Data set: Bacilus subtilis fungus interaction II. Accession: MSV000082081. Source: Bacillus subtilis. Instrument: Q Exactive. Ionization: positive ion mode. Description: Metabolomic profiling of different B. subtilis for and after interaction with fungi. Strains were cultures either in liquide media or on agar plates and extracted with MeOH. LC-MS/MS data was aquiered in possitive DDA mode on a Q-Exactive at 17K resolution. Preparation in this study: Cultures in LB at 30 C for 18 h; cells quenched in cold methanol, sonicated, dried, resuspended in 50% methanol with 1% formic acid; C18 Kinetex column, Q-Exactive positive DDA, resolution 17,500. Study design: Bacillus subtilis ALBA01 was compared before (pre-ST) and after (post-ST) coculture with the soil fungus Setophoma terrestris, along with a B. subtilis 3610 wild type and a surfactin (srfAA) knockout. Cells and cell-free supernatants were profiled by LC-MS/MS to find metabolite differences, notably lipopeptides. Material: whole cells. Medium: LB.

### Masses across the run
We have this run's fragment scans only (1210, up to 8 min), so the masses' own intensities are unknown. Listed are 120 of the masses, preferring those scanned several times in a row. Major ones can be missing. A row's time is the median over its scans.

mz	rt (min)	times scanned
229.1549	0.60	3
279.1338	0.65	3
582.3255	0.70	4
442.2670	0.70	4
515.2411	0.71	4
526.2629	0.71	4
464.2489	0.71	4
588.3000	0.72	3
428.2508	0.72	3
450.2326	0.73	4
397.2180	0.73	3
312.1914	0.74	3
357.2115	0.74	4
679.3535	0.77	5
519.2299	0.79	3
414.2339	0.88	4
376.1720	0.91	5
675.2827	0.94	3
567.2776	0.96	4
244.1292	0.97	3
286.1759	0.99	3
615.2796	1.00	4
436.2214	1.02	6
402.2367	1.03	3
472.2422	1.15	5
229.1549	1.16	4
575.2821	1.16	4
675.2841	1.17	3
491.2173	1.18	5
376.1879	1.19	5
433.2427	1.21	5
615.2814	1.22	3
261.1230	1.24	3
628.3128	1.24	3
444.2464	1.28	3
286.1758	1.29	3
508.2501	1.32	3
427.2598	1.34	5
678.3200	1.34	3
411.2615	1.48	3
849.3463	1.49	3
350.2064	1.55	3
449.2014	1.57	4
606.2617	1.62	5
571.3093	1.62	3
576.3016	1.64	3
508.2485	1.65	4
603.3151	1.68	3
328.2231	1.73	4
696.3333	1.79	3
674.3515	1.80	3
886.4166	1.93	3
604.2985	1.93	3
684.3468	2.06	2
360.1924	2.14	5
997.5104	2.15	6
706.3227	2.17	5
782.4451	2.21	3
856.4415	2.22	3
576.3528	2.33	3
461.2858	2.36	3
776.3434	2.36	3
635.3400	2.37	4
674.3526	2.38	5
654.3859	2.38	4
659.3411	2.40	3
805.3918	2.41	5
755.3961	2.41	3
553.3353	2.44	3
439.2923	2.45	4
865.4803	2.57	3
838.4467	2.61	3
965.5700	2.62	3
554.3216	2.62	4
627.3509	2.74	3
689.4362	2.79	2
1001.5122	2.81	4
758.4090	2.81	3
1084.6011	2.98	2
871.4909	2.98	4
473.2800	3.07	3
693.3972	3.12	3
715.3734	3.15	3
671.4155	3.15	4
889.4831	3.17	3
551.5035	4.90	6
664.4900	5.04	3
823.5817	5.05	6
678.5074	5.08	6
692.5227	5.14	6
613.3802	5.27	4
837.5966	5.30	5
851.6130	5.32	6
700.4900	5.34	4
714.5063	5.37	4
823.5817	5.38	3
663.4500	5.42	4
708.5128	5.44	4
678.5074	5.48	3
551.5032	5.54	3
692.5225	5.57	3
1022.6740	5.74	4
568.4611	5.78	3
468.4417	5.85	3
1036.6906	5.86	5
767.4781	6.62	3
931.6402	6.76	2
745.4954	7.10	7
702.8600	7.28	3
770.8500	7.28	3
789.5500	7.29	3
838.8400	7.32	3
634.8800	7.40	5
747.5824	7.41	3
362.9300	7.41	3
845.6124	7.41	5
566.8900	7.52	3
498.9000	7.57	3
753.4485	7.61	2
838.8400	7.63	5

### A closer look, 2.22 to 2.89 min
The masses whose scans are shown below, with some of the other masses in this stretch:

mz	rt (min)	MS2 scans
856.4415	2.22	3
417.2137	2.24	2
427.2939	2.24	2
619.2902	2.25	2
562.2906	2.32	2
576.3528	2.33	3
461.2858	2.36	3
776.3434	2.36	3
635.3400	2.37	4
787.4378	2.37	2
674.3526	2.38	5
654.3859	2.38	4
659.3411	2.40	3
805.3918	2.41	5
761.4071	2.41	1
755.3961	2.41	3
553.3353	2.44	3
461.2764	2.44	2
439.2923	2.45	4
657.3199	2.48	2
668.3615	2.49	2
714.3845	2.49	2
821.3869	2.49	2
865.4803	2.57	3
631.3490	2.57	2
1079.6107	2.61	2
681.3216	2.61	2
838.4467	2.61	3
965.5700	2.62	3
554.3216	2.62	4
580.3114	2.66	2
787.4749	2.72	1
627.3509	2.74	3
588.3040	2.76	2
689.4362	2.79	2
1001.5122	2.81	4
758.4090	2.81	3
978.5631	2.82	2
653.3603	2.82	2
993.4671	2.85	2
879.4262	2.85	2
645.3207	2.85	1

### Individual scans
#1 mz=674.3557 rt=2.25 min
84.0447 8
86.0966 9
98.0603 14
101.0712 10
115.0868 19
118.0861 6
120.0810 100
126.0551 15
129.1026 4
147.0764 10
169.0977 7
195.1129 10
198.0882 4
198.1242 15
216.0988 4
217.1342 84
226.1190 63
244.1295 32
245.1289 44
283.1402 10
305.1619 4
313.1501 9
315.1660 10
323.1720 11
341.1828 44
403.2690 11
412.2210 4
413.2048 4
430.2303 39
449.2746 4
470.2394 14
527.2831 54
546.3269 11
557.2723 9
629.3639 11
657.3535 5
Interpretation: Fragments with one fitting formula: 147.0764 C5H11N2O3+, 126.0551 C6H8NO2+, 120.0810 C8H10N+, 118.0861 C5H12NO2+, 115.0868 C5H11N2O+, 101.0712 C4H9N2O+, 98.0603 C5H8NO+, 86.0966 C5H12N+, 84.0447 C4H6NO+. Tentative formulas, best first: C37H48N5O7+ 0.13.

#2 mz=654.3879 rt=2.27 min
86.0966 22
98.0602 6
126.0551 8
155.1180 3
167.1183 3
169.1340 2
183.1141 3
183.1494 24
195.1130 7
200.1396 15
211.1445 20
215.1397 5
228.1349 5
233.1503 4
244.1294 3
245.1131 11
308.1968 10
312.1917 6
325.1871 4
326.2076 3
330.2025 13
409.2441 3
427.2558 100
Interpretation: Fragments with one fitting formula: 126.0551 C6H8NO2+, 98.0602 C5H8NO+, 86.0966 C5H12N+.

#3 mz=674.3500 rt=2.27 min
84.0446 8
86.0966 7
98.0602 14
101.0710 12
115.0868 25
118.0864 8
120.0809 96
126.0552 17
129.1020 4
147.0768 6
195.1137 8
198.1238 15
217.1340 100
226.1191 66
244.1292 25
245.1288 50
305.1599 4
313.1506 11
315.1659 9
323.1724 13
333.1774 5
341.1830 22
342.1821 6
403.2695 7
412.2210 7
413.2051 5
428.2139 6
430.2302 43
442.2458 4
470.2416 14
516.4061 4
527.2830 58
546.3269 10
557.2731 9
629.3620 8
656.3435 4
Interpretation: Likely CC(C)C(NC(=O)C(CO)NC(=O)C(CCC(N)=O)NC(=O)C1CCCN1C(=O)C1CCCN1C(=O)C(N)Cc1ccccc1)C(=O)O or a close isomer (C32H47N7O9, [M+H]+). Estimated probability 0.74.
Peak assignments: 656.3435 C32H46N7O8+ loss of H2O; 527.2830 C23H39N6O8+; 430.2302 C18H32N5O7+; 428.2139 C18H30N5O7+; 342.1821 C19H24N3O3+; 341.1830 C15H25N4O5+; 333.1774 C13H25N4O6+; 323.1724 C15H23N4O4+; 245.1288 C14H17N2O2+; 244.1292 C10H18N3O4+; 226.1191 C10H16N3O3+; 217.1340 C13H17N2O+; 198.1238 C9H16N3O2+; 195.1137 C10H15N2O2+; 147.0768 C5H11N2O3+; 129.1020 C6H13N2O+; 126.0552 C6H8NO2+; 120.0809 C8H10N+; 118.0864 C5H12NO2+; 115.0868 C5H11N2O+; 101.0710 C4H9N2O+; 98.0602 C5H8NO+; 86.0966 C5H12N+; 84.0446 C4H6NO+

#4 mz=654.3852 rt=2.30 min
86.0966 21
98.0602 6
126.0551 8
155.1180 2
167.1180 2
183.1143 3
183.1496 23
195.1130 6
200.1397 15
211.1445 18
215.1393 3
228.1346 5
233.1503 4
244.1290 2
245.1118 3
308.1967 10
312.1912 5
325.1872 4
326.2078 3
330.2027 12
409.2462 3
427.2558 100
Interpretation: [M+H]+ of C30H51N7O9; a weak lead is CCC(C)C(NC(=O)C(N)CC(N)=O)C(=O)N1CCCC1C(=O)N1CCCC1C(=O)NC(CC(C)C)C(=O)NC(C(=O)O)C(C)O or something close to it. Estimated probability 0.51.
Peak assignments: 427.2558 C20H35N4O6+; 312.1912 C15H26N3O4+; 308.1967 C16H26N3O3+; 228.1346 C10H18N3O3+; 211.1445 C11H19N2O2+; 200.1397 C9H18N3O2+; 195.1130 C10H15N2O2+; 183.1496 C10H19N2O+; 126.0551 C6H8NO2+; 98.0602 C5H8NO+; 86.0966 C5H12N+

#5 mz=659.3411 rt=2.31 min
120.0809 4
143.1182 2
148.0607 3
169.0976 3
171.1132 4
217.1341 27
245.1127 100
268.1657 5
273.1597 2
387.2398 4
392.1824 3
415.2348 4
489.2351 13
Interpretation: Likely CC(NC(=O)C(N)C(C)C)C(=O)N1CCCC1C(=O)NC(Cc1ccccc1)C(=O)N1CCCC1C(=O)NC(CCC(=O)O)C(=O)O or a close isomer (C32H46N6O9, [M+H]+). Estimated probability 0.79.
Peak assignments: 489.2351 C24H33N4O7+; 268.1657 C13H22N3O3+; 245.1127 C10H17N2O5+; 217.1341 C13H17N2O+; 120.0809 C8H10N+

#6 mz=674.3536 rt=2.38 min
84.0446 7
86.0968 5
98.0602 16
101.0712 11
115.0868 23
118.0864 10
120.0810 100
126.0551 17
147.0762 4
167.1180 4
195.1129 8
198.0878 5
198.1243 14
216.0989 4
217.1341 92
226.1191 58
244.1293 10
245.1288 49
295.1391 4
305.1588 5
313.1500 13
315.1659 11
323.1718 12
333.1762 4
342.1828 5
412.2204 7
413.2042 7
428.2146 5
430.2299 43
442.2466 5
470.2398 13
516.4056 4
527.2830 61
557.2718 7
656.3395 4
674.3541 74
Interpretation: Likely CC(C)C(NC(=O)C(CO)NC(=O)C(CCC(N)=O)NC(=O)C1CCCN1C(=O)C1CCCN1C(=O)C(N)Cc1ccccc1)C(=O)O or a close isomer (C32H47N7O9, [M+H]+). Estimated probability 0.75. Class: Polypeptides.
Peak assignments: 674.3541 C32H48N7O9+ precursor; 557.2718 C27H37N6O7+; 527.2830 C23H39N6O8+; 430.2299 C18H32N5O7+; 428.2146 C18H30N5O7+; 413.2042 C18H29N4O7+; 412.2204 C18H30N5O6+; 305.1588 C14H25O7+; 245.1288 C14H17N2O2+; 244.1293 C10H18N3O4+; 226.1191 C10H16N3O3+; 217.1341 C13H17N2O+; 198.1243 C9H16N3O2+; 198.0878 C8H12N3O3+; 195.1129 C10H15N2O2+; 167.1180 C9H15N2O+; 126.0551 C6H8NO2+; 120.0810 C8H10N+; 118.0864 C5H12NO2+; 115.0868 C5H11N2O+; 101.0712 C4H9N2O+; 98.0602 C5H8NO+; 86.0968 C5H12N+; 84.0446 C4H6NO+

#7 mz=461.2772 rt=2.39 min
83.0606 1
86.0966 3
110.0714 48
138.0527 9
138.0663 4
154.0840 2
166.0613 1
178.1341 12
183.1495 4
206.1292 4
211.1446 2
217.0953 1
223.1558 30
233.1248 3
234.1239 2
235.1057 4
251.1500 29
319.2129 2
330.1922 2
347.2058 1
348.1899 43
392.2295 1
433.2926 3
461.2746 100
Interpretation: Fragments with one fitting formula: 138.0663 C6H8N3O+, 110.0714 C5H8N3+, 86.0966 C5H12N+.

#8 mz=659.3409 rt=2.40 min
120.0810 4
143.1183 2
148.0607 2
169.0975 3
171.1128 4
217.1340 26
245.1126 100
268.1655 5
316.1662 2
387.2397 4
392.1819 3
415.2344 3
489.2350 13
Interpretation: Likely CC(NC(=O)C(N)C(C)C)C(=O)N1CCCC1C(=O)NC(Cc1ccccc1)C(=O)N1CCCC1C(=O)NC(CCC(=O)O)C(=O)O or a close isomer (C32H46N6O9, [M+H]+). Estimated probability 0.79.
Peak assignments: 489.2350 C24H33N4O7+; 268.1655 C13H22N3O3+; 245.1126 C10H17N2O5+; 217.1340 C13H17N2O+; 120.0810 C8H10N+

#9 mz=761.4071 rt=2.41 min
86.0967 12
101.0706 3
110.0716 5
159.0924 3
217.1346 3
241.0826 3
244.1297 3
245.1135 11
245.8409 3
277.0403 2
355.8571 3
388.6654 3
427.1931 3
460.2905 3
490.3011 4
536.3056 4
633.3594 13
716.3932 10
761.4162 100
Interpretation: Fragments with one fitting formula: 101.0706 C4H9N2O+, 86.0967 C5H12N+.

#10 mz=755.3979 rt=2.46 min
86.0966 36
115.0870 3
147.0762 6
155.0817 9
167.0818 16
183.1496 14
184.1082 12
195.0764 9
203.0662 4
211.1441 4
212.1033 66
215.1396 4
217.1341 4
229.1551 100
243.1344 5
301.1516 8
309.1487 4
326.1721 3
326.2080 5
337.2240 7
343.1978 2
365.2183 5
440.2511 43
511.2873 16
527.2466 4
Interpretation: Ion C33H55N8O12+, likely [M+H]+ of C33H54N8O12; structure open. This scan alone may not settle the call. Estimated probability 0.82.
Peak assignments: 229.1551 C11H21N2O3+; 217.1341 C13H17N2O+; 215.1396 C10H19N2O3+; 212.1033 C9H14N3O3+; 211.1441 C11H19N2O2+; 195.0764 C9H11N2O3+; 184.1082 C8H14N3O2+; 183.1496 C10H19N2O+; 167.0818 C8H11N2O2+; 155.0817 C7H11N2O2+; 147.0762 C5H11N2O3+; 86.0966 C5H12N+

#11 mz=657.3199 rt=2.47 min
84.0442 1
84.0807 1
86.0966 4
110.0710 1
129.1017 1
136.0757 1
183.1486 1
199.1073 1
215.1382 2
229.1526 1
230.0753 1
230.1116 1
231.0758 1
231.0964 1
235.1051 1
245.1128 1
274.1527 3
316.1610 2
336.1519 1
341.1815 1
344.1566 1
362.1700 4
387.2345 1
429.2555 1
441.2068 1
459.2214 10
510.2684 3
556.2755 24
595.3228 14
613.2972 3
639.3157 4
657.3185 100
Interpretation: Ion C30H46N6NaO9+, likely [M+Na]+ of C30H46N6O9; structure open. Estimated probability 0.78.
Candidates for C30H46N6O9 [M+Na]+, with the chance of each: CCC(C)C(NC(=O)C1CCCN1C(=O)C1CCC(=O)N1)C(=O)N1CCCC1C(=O)N1CCCC1C(=O)NC(C(=O)O)C(C)O (in silico): 0.07; CC(C)CC(NC(=O)C1CCCN1C(=O)C1CCC(=O)N1)C(=O)N1CCCC1C(=O)N1CCCC1C(=O)NC(C(=O)O)C(C)O (in silico): 0.05; not listed: 0.88
Peak assignments: 657.3185 C30H46N6NaO9+ precursor; 595.3228 C29H44N6NaO6+ loss of CH2O3; 274.1527 C13H21N3NaO2+; 231.0758 C12H11N2O3+; 229.1526 C9H22N2NaO3+; 86.0966 C5H12N+

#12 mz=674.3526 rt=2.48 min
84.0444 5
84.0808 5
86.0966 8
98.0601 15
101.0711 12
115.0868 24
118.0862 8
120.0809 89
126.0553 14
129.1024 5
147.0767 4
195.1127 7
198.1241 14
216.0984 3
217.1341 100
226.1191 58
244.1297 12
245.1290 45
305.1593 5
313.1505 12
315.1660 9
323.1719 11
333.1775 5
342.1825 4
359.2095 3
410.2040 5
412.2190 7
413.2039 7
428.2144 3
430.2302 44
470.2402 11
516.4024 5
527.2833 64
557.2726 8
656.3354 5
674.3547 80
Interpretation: Likely CC(C)C(NC(=O)C(CO)NC(=O)C(CCC(N)=O)NC(=O)C1CCCN1C(=O)C1CCCN1C(=O)C(N)Cc1ccccc1)C(=O)O or a close isomer (C32H47N7O9, [M+H]+). Estimated probability 0.75.
Peak assignments: 674.3547 C32H48N7O9+ precursor; 527.2833 C23H39N6O8+; 430.2302 C18H32N5O7+; 413.2039 C18H29N4O7+; 412.2190 C18H30N5O6+; 410.2040 C18H28N5O6+; 342.1825 C19H24N3O3+; 333.1775 C13H25N4O6+; 305.1593 C14H25O7+; 245.1290 C14H17N2O2+; 226.1191 C10H16N3O3+; 217.1341 C13H17N2O+; 198.1241 C9H16N3O2+; 195.1127 C10H15N2O2+; 129.1024 C6H13N2O+; 126.0553 C6H8NO2+; 120.0809 C8H10N+; 118.0862 C5H12NO2+; 115.0868 C5H11N2O+; 101.0711 C4H9N2O+; 98.0601 C5H8NO+; 86.0966 C5H12N+; 84.0808 C5H10N+; 84.0444 C4H6NO+

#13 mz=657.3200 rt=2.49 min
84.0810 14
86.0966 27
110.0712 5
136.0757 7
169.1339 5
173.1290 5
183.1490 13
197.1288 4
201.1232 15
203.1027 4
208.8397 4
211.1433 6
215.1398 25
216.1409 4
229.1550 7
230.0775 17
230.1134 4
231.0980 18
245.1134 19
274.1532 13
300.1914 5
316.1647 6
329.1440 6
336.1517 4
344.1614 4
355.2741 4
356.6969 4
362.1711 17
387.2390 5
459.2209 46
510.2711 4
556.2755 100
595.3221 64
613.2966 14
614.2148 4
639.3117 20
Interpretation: Ion C30H46N6NaO9+, likely [M+Na]+ of C30H46N6O9; structure open. Estimated probability 0.76.
Candidates for C30H46N6O9 [M+Na]+, with the chance of each: CCC(C)C(NC(=O)C1CCCN1C(=O)C1CCC(=O)N1)C(=O)N1CCCC1C(=O)N1CCCC1C(=O)NC(C(=O)O)C(C)O (in silico): 0.07; CC(C)CC(NC(=O)C1CCCN1C(=O)C1CCC(=O)N1)C(=O)N1CCCC1C(=O)N1CCCC1C(=O)NC(C(=O)O)C(C)O (in silico): 0.05; not listed: 0.88
Peak assignments: 639.3117 C30H44N6NaO8+ loss of H2O; 595.3221 C29H44N6NaO6+ loss of CH2O3; 362.1711 C18H24N3O5+; 329.1440 C11H22N4NaO6+; 300.1914 C14H26N3O4+; 274.1532 C13H21N3NaO2+; 230.0775 C8H12N3O5+; 229.1550 C11H21N2O3+; 201.1232 C9H17N2O3+; 197.1288 C10H17N2O2+; 183.1490 C10H19N2O+; 173.1290 C8H17N2O2+; 169.1339 C9H17N2O+; 136.0757 C8H10NO+; 110.0712 C5H8N3+; 86.0966 C5H12N+; 84.0810 C5H10N+

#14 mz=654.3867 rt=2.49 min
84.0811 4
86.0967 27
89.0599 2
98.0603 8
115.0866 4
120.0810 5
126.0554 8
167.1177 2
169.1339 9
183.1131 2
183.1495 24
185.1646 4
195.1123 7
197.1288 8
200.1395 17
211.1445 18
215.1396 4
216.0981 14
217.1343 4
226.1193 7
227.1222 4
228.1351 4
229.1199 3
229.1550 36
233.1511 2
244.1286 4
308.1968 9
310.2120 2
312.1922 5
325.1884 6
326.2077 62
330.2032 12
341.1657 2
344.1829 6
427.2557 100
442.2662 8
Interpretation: Fragments with one fitting formula: 169.1339 C9H17N2O+, 126.0554 C6H8NO2+, 98.0603 C5H8NO+, 86.0967 C5H12N+.

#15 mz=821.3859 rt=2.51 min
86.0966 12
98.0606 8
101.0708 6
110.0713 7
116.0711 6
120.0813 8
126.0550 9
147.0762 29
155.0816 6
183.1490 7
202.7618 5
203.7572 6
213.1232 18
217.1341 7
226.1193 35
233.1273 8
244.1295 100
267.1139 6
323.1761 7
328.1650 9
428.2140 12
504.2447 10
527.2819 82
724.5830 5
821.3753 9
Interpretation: Best ion formula, uncertain: C37H57N8O11S+. The call may need more than this one scan. Estimated probability 0.54.
Peak assignments: 226.1193 C10H16N3O3+; 217.1341 C13H17N2O+; 183.1490 C10H19N2O+; 155.0816 C7H11N2O2+; 147.0762 C5H11N2O3+; 126.0550 C6H8NO2+; 120.0813 C8H10N+; 116.0711 C5H10NO2+; 110.0713 C5H8N3+; 101.0708 C4H9N2O+; 98.0606 C5H8NO+; 86.0966 C5H12N+

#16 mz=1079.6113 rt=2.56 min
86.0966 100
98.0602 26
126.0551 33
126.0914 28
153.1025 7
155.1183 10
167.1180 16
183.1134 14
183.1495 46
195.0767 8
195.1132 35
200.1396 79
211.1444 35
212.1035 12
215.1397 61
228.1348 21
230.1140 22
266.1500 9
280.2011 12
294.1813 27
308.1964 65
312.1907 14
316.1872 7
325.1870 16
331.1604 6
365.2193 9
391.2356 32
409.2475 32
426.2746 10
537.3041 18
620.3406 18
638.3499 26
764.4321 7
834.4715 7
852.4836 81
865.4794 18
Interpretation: [M+H]+ of C49H82N12O15; a weak lead is CCC(C)C(NC(=O)C(N)CC(N)=O)C(=O)N1CCCC1C(=O)N1CCCC1C(=O)NC(CC(C)C)C(=O)NC(C(=O)NC(CCC(N)=O)C(=O)NC(C(=O)N1CCCC1C(=O)NC(C(=O)O)C(C)C)C(C)O)C(C)O or something close to it. Estimated probability 0.51.
Candidates for C49H82N12O15 [M+H]+, with the chance of each: CCC(C)C(NC(=O)C(N)CC(N)=O)C(=O)N1CCCC1C(=O)N1CCCC1C(=O)NC(CC(C)C)C(=O)NC(C(=O)NC(CCC(N)=O)C(=O)NC(C(=O)N1CCCC1C(=O)NC(C(=O)O)C(C)C)C(C)O)C(C)O: 0.29; not listed: 0.71
Peak assignments: 308.1964 C16H26N3O3+; 294.1813 C15H24N3O3+; 266.1500 C13H20N3O3+; 228.1348 C10H18N3O3+; 215.1397 C10H19N2O3+; 212.1035 C9H14N3O3+; 211.1444 C11H19N2O2+; 200.1396 C9H18N3O2+; 195.1132 C10H15N2O2+; 195.0767 C9H11N2O3+; 183.1495 C10H19N2O+; 183.1134 C9H15N2O2+; 167.1180 C9H15N2O+; 155.1183 C8H15N2O+; 153.1025 C8H13N2O+; 126.0914 C7H12NO+; 126.0551 C6H8NO2+; 98.0602 C5H8NO+; 86.0966 C5H12N+

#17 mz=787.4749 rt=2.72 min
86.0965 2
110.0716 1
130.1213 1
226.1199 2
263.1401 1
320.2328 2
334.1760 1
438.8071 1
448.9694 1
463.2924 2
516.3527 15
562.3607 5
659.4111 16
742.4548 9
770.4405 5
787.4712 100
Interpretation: Best ion formula, uncertain: C37H64N8NaO9+. Estimated probability 0.51.
Peak assignments: 787.4712 C37H64N8NaO9+ precursor; 770.4405 C37H61N7NaO9+ loss of NH3; 110.0716 C5H8N3+; 86.0965 C5H12N+

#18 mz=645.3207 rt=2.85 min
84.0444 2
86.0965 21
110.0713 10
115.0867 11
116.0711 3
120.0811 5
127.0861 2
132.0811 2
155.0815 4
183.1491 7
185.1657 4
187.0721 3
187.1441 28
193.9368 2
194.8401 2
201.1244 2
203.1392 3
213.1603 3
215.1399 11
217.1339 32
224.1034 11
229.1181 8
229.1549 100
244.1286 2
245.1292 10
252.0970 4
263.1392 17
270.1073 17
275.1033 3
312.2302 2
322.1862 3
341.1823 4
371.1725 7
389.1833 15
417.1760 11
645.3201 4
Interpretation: Fragments with one fitting formula: 115.0867 C5H11N2O+, 110.0713 C5H8N3+, 86.0965 C5H12N+.

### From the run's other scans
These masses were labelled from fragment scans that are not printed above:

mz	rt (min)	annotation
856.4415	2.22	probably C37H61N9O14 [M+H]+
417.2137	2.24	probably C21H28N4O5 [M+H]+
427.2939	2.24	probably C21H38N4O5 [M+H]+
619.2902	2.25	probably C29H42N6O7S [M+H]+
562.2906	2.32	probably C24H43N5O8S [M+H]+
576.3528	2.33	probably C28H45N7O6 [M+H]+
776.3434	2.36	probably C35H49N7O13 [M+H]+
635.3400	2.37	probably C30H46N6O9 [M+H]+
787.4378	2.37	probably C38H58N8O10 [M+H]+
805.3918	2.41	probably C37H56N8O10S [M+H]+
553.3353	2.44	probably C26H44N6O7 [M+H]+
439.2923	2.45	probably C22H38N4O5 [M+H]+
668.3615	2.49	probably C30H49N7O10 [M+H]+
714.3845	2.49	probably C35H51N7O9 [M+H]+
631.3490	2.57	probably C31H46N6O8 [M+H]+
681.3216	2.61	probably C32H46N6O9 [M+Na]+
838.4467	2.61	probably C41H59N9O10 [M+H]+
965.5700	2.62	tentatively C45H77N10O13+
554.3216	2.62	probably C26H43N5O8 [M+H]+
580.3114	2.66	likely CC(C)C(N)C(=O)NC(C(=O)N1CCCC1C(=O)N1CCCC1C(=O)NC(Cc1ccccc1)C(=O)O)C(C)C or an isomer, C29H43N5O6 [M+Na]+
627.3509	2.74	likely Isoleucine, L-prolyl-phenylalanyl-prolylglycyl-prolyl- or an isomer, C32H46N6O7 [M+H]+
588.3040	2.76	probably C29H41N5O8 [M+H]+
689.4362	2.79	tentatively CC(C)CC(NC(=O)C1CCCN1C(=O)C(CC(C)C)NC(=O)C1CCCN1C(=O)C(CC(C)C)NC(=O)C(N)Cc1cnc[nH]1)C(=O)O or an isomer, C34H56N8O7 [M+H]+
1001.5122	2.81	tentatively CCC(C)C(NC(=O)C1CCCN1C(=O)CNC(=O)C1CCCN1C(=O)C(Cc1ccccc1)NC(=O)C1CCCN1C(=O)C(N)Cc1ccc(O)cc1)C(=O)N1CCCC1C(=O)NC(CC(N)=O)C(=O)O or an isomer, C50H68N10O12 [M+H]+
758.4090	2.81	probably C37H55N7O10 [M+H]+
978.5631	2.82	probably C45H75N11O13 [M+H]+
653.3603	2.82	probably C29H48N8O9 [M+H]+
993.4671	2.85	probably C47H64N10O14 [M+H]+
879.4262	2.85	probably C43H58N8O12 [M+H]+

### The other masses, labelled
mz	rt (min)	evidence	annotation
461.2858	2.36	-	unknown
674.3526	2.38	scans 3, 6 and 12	likely CC(C)C(NC(=O)C(CO)NC(=O)C(CCC(N)=O)NC(=O)C1CCCN1C(=O)C1CCCN1C(=O)C(N)Cc1ccccc1)C(=O)O or an isomer, C32H47N7O9 [M+H]+
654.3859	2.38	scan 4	tentatively CCC(C)C(NC(=O)C(N)CC(N)=O)C(=O)N1CCCC1C(=O)N1CCCC1C(=O)NC(CC(C)C)C(=O)NC(C(=O)O)C(C)O or an isomer, C30H51N7O9 [M+H]+
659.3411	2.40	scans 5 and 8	likely CC(NC(=O)C(N)C(C)C)C(=O)N1CCCC1C(=O)NC(Cc1ccccc1)C(=O)N1CCCC1C(=O)NC(CCC(=O)O)C(=O)O or an isomer, C32H46N6O9 [M+H]+
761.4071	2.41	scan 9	unknown
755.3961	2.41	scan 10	probably C33H54N8O12 [M+H]+
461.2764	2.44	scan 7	unknown
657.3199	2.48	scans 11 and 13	probably C30H46N6O9 [M+Na]+
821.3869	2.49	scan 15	tentatively C37H57N8O11S+
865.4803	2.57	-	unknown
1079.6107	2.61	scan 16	tentatively CCC(C)C(NC(=O)C(N)CC(N)=O)C(=O)N1CCCC1C(=O)N1CCCC1C(=O)NC(CC(C)C)C(=O)NC(C(=O)NC(CCC(N)=O)C(=O)NC(C(=O)N1CCCC1C(=O)NC(C(=O)O)C(C)C)C(C)O)C(C)O or an isomer, C49H82N12O15 [M+H]+
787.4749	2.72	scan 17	tentatively C37H64N8NaO9+
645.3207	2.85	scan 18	unknown